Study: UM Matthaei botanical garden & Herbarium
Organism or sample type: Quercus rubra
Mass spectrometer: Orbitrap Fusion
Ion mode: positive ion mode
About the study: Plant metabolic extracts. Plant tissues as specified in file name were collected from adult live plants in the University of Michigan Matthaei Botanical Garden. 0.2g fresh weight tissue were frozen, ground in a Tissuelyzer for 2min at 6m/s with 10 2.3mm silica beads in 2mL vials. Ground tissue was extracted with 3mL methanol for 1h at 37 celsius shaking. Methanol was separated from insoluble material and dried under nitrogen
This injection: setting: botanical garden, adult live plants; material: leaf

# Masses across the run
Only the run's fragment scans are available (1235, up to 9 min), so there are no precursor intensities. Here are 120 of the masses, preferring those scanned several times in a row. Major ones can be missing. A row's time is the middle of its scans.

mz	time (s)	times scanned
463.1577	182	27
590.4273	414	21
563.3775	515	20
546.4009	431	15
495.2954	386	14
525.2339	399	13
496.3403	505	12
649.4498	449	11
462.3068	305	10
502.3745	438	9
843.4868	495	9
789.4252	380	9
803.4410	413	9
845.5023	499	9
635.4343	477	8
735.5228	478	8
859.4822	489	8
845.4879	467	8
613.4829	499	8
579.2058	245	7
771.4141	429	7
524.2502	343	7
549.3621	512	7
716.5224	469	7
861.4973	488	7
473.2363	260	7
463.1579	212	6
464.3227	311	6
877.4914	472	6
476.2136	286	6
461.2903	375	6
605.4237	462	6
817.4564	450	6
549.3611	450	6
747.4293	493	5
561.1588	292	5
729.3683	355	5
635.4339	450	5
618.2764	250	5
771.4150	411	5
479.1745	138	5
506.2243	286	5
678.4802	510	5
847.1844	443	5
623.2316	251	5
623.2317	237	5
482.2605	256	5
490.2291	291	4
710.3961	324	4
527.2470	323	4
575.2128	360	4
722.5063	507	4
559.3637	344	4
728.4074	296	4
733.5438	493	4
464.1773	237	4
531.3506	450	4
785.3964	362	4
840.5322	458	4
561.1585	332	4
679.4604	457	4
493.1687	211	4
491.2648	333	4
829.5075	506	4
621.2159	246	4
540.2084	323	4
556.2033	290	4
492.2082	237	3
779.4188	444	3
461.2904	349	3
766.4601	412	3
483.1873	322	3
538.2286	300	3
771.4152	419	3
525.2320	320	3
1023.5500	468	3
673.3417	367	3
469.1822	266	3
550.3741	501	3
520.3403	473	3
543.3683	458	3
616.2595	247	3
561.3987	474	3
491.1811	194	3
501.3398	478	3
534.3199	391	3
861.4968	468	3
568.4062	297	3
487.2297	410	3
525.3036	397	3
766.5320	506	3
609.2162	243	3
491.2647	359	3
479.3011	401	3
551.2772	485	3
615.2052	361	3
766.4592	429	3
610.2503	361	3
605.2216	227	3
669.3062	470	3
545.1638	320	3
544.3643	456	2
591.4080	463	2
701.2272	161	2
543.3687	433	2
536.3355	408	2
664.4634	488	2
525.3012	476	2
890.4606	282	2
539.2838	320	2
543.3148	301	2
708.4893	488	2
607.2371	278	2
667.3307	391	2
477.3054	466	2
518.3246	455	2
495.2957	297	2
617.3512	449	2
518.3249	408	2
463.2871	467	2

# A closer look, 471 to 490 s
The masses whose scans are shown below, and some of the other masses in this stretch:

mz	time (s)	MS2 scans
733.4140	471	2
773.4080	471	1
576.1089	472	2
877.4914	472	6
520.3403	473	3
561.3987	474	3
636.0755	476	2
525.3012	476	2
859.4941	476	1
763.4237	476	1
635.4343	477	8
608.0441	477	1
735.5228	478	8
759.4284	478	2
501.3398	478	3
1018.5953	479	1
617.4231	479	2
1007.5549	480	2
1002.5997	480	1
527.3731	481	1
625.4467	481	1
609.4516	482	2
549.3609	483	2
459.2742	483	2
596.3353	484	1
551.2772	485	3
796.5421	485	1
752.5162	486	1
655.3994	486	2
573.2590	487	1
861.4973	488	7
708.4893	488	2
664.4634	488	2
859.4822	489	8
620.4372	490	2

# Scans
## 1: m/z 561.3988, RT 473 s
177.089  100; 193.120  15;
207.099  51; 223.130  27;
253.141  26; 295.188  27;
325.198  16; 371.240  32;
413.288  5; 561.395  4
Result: Best ion formula, uncertain: C28H58NaO9+. Another ion of the same compound would help confirm this. Confidence 0.57.
Peak assignments: 371.240 = C18H36NaO6+ | 413.288 = C21H42NaO6+ | 561.395 = C28H58NaO9+ precursor

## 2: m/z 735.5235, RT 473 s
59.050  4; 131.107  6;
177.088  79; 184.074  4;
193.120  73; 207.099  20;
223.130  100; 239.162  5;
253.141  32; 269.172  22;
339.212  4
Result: C37H76NaO12+; most likely C37H76O12 as [M+Na]+. No structure assigned. Another ion of the same compound would help confirm this. Confidence 0.74.
Peak assignments: 59.050 = C3H7O+ | 131.107 = C7H15O2+ | 239.162 = C12H24NaO3+ | 269.172 = C13H26NaO4+

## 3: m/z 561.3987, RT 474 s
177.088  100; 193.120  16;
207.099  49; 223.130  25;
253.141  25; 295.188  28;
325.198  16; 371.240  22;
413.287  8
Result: Best ion formula, uncertain: C28H58NaO9+. Another ion of the same compound would help confirm this. Confidence 0.66.
Peak assignments: 371.240 = C18H36NaO6+ | 413.287 = C21H42NaO6+

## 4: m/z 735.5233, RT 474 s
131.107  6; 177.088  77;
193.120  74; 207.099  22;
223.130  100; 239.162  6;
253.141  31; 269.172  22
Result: C37H76NaO12+; most likely C37H76O12 as [M+Na]+. No structure assigned. Another ion of the same compound would help confirm this. Confidence 0.75.
Peak assignments: 131.107 = C7H15O2+ | 239.162 = C12H24NaO3+ | 269.172 = C13H26NaO4+

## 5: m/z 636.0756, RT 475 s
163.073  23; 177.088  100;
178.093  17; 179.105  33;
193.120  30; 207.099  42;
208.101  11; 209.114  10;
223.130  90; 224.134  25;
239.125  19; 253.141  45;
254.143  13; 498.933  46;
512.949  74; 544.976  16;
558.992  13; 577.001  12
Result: Losses from the precursor: C3H9N to 577.001.

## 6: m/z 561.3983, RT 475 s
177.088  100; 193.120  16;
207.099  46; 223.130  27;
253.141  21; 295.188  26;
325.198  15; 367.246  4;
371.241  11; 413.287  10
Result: Best ion formula, uncertain: C28H58NaO9+. Another ion of the same compound would help confirm this. Confidence 0.67.
Peak assignments: 371.241 = C18H36NaO6+ | 413.287 = C21H42NaO6+

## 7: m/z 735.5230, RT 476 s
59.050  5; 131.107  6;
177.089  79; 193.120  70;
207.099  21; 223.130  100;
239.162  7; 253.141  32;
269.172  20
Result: Best ion formula, uncertain: C37H76NaO12+. Another ion of the same compound would help confirm this. Confidence 0.58.
Peak assignments: 59.050 = C3H7O+ | 131.107 = C7H15O2+ | 239.162 = C12H24NaO3+ | 269.172 = C13H26NaO4+

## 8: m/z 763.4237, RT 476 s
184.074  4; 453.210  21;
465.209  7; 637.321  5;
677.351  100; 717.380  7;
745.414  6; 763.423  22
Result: Best ion formula, uncertain: C39H64NaO13+. Confidence 0.58.
Peak assignments: 465.209 = C22H34NaO9+ | 717.380 = C37H58NaO12+ (loss of C2H6O) | 745.414 = C39H62NaO12+ (loss of H2O) | 763.423 = C39H64NaO13+ precursor

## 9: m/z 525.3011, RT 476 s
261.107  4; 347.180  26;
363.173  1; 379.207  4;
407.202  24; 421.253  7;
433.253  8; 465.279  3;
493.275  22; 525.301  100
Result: Losses from the precursor: CH4O to 493.275, C2H4O2 to 465.279. Candidate ion formulas, none certain: C35H41O4+ 0.33.

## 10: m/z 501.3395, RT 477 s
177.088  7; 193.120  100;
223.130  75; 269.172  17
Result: Candidate ion formulas, none certain: C25H50NaO8+ 0.26.

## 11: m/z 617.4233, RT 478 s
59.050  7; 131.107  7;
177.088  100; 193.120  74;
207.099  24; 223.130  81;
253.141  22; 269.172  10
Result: Small ions: 131.107 C7H15O2+, 59.050 C3H7O+.

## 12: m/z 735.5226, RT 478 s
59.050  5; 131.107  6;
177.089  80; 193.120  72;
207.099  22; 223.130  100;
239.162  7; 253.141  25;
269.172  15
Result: Best ion formula, uncertain: C37H76NaO12+. Another ion of the same compound would help confirm this. Confidence 0.53.
Peak assignments: 59.050 = C3H7O+ | 131.107 = C7H15O2+ | 239.162 = C12H24NaO3+ | 269.172 = C13H26NaO4+

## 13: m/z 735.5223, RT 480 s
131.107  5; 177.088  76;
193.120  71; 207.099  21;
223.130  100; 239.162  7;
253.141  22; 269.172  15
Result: Best ion formula, uncertain: C37H76NaO12+. Another ion of the same compound would help confirm this. Confidence 0.63.
Peak assignments: 131.107 = C7H15O2+ | 239.162 = C12H24NaO3+ | 269.172 = C13H26NaO4+

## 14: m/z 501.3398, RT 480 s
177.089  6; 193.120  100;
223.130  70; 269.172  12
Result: Candidate ion formulas, none certain: C25H50NaO8+ 0.23.

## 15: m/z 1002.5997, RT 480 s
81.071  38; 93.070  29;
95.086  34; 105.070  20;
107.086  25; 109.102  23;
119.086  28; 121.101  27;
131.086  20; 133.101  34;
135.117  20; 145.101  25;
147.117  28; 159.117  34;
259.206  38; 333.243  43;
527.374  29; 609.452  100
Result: Best ion formula, uncertain: C51H88NO18+. Confidence 0.63.
Peak assignments: 81.071 = C6H9+ | 93.070 = C7H9+ | 95.086 = C7H11+ | 105.070 = C8H9+ | 107.086 = C8H11+ | 109.102 = C8H13+ | 119.086 = C9H11+ | 121.101 = C9H13+ | 131.086 = C10H11+ | 133.101 = C10H13+ | 135.117 = C10H15+ | 145.101 = C11H13+ | 147.117 = C11H15+ | 159.117 = C12H15+ | 259.206 = C18H27O+ | 333.243 = C21H33O3+ | 609.452 = C39H61O5+

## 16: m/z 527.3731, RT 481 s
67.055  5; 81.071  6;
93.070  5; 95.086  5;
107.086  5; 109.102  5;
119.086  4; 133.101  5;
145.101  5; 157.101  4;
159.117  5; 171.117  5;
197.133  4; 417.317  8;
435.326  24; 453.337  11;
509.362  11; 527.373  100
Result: Composition C33H51O5+; not identified further. Confidence 0.97.
Peak assignments: 67.055 = C5H7+ | 81.071 = C6H9+ | 93.070 = C7H9+ | 95.086 = C7H11+ | 107.086 = C8H11+ | 109.102 = C8H13+ | 119.086 = C9H11+ | 133.101 = C10H13+ | 145.101 = C11H13+ | 157.101 = C12H13+ | 159.117 = C12H15+ | 171.117 = C13H15+ | 197.133 = C15H17+ | 417.317 = C30H41O+ | 435.326 = C30H43O2+ (loss of C3H8O3) | 453.337 = C30H45O3+ (loss of C3H6O2) | 509.362 = C33H49O4+ (loss of H2O) | 527.373 = C33H51O5+ precursor

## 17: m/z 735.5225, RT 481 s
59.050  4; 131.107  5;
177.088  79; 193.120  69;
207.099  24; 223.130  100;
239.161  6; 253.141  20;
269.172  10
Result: Best ion formula, uncertain: C37H76NaO12+. Another ion of the same compound would help confirm this. Confidence 0.71.
Peak assignments: 59.050 = C3H7O+ | 131.107 = C7H15O2+ | 239.161 = C12H24NaO3+ | 269.172 = C13H26NaO4+

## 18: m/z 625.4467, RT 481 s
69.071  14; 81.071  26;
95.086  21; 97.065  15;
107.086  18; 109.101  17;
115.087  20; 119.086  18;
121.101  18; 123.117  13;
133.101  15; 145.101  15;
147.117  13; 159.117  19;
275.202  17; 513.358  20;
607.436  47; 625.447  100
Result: Best ion formula, uncertain: C39H61O6+. Confidence 0.81.
Peak assignments: 69.071 = C5H9+ | 81.071 = C6H9+ | 95.086 = C7H11+ | 97.065 = C6H9O+ | 107.086 = C8H11+ | 109.101 = C8H13+ | 119.086 = C9H11+ | 121.101 = C9H13+ | 123.117 = C9H15+ | 133.101 = C10H13+ | 145.101 = C11H13+ | 147.117 = C11H15+ | 159.117 = C12H15+ | 275.202 = C18H27O2+ | 513.358 = C32H49O5+ | 607.436 = C39H59O5+ (loss of H2O) | 625.447 = C39H61O6+ precursor

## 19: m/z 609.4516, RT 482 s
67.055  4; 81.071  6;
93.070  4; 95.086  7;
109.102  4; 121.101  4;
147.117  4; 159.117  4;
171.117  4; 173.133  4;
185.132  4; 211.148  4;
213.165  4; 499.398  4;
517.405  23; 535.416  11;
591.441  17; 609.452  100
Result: Best ion formula, uncertain: C39H61O5+. Confidence 0.79.
Peak assignments: 67.055 = C5H7+ | 81.071 = C6H9+ | 93.070 = C7H9+ | 95.086 = C7H11+ | 109.102 = C8H13+ | 121.101 = C9H13+ | 147.117 = C11H15+ | 159.117 = C12H15+ | 171.117 = C13H15+ | 173.133 = C13H17+ | 185.132 = C14H17+ | 211.148 = C16H19+ | 213.165 = C16H21+ | 517.405 = C36H53O2+ (loss of C3H8O3) | 535.416 = C36H55O3+ (loss of C3H6O2) | 591.441 = C39H59O4+ (loss of H2O) | 609.452 = C39H61O5+ precursor

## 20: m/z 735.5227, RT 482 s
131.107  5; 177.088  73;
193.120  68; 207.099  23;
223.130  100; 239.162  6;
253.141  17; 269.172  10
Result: Best ion formula, uncertain: C37H76NaO12+. Another ion of the same compound would help confirm this. Confidence 0.63.
Peak assignments: 131.107 = C7H15O2+ | 239.162 = C12H24NaO3+ | 269.172 = C13H26NaO4+

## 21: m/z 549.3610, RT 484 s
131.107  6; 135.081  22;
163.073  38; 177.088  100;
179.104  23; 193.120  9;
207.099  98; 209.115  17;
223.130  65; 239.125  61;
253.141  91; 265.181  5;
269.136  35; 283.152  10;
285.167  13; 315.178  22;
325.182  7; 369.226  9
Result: Small ions: 135.081 C9H11O+, 131.107 C7H15O2+. Candidate ion formulas, none certain: C26H54NaO10+ 0.15.

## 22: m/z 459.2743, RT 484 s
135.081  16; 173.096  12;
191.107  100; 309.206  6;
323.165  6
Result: [M+H]+ of C27H38O6, probably CCCCOCCOCC(O)COc1ccc(C(C)(C)c2ccc(OCC3CO3)cc2)cc1. Confidence 0.70. Likely class: Benzene and substituted derivatives.
Possible structures for C27H38O6 [M+H]+ (probability): CCCCOCCOCC(O)COc1ccc(C(C)(C)c2ccc(OCC3CO3)cc2)cc1 0.70 | none of these 0.30
Peak assignments: 135.081 = C9H11O+ | 173.096 = C12H13O+ | 191.107 = C12H15O2+ | 309.206 = C18H29O4+

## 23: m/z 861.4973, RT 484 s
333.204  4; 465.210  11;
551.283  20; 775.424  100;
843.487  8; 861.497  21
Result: Best ion formula, uncertain: C45H74NaO14+. Confidence 0.53.
Peak assignments: 333.204 = C18H30NaO4+ | 465.210 = C22H34NaO9+ | 843.487 = C45H72NaO13+ (loss of H2O) | 861.497 = C45H74NaO14+ precursor

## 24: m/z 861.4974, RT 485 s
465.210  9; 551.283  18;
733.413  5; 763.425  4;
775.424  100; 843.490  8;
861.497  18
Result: Best ion formula, uncertain: C45H74NaO14+. Confidence 0.53.
Peak assignments: 465.210 = C22H34NaO9+ | 843.490 = C45H72NaO13+ (loss of H2O) | 861.497 = C45H74NaO14+ precursor

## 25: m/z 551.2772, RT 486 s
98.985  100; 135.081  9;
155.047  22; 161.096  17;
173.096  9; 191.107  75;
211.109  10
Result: Composition C29H44O8P+; not identified further. Confidence 0.91.
Peak assignments: 98.985 = H4O4P+ | 135.081 = C9H11O+ | 155.047 = C4H12O4P+ | 161.096 = C11H13O+ | 173.096 = C12H13O+ | 191.107 = C12H15O2+ | 211.109 = C8H20O4P+

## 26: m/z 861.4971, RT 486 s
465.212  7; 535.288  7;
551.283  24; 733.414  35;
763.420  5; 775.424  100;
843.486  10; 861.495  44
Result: Best ion formula, uncertain: C45H74NaO14+. Confidence 0.53.
Peak assignments: 843.486 = C45H72NaO13+ (loss of H2O) | 861.495 = C45H74NaO14+ precursor

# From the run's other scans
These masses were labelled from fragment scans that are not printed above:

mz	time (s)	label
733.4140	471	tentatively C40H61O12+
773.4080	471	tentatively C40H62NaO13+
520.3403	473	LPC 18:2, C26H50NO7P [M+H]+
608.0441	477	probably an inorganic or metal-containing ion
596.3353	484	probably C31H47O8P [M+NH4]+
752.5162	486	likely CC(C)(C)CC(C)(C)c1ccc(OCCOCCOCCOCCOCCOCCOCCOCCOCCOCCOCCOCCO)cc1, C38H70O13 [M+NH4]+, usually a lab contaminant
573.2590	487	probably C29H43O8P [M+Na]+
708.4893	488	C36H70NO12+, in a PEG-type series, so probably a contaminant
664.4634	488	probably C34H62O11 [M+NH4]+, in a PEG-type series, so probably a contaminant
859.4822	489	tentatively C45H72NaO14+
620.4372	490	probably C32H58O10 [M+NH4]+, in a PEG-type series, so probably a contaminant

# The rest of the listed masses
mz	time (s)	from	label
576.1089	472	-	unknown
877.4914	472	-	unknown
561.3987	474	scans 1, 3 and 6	tentatively C28H58NaO9+
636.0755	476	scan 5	unknown
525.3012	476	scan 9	unknown
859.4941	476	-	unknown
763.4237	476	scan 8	tentatively C39H64NaO13+
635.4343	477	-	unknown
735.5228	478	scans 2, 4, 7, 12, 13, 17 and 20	probably C37H76O12 [M+Na]+
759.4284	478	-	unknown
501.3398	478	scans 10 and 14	unknown
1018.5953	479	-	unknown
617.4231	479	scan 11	unknown
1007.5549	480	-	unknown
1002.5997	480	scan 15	tentatively C51H88NO18+
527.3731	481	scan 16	C33H51O5+
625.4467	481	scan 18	tentatively C39H61O6+
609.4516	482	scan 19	tentatively C39H61O5+
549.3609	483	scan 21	unknown
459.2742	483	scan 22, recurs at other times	likely CCCCOCCOCC(O)COc1ccc(C(C)(C)c2ccc(OCC3CO3)cc2)cc1, C27H38O6 [M+H]+, usually a lab contaminant (perhaps background, or a peak's tail)
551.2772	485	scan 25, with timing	probably [M+H]+ of the molecule that gives 573.2590 (C29H43O8P)
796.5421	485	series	likely an ethoxylated polymer, in a series with steps of C2H4O
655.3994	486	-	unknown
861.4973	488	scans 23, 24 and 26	tentatively C45H74NaO14+

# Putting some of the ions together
- At 487 s, 2 masses probably come from one molecule, C29H43O8P: 573.2590 [M+Na]+ and 551.2772 [M+H]+.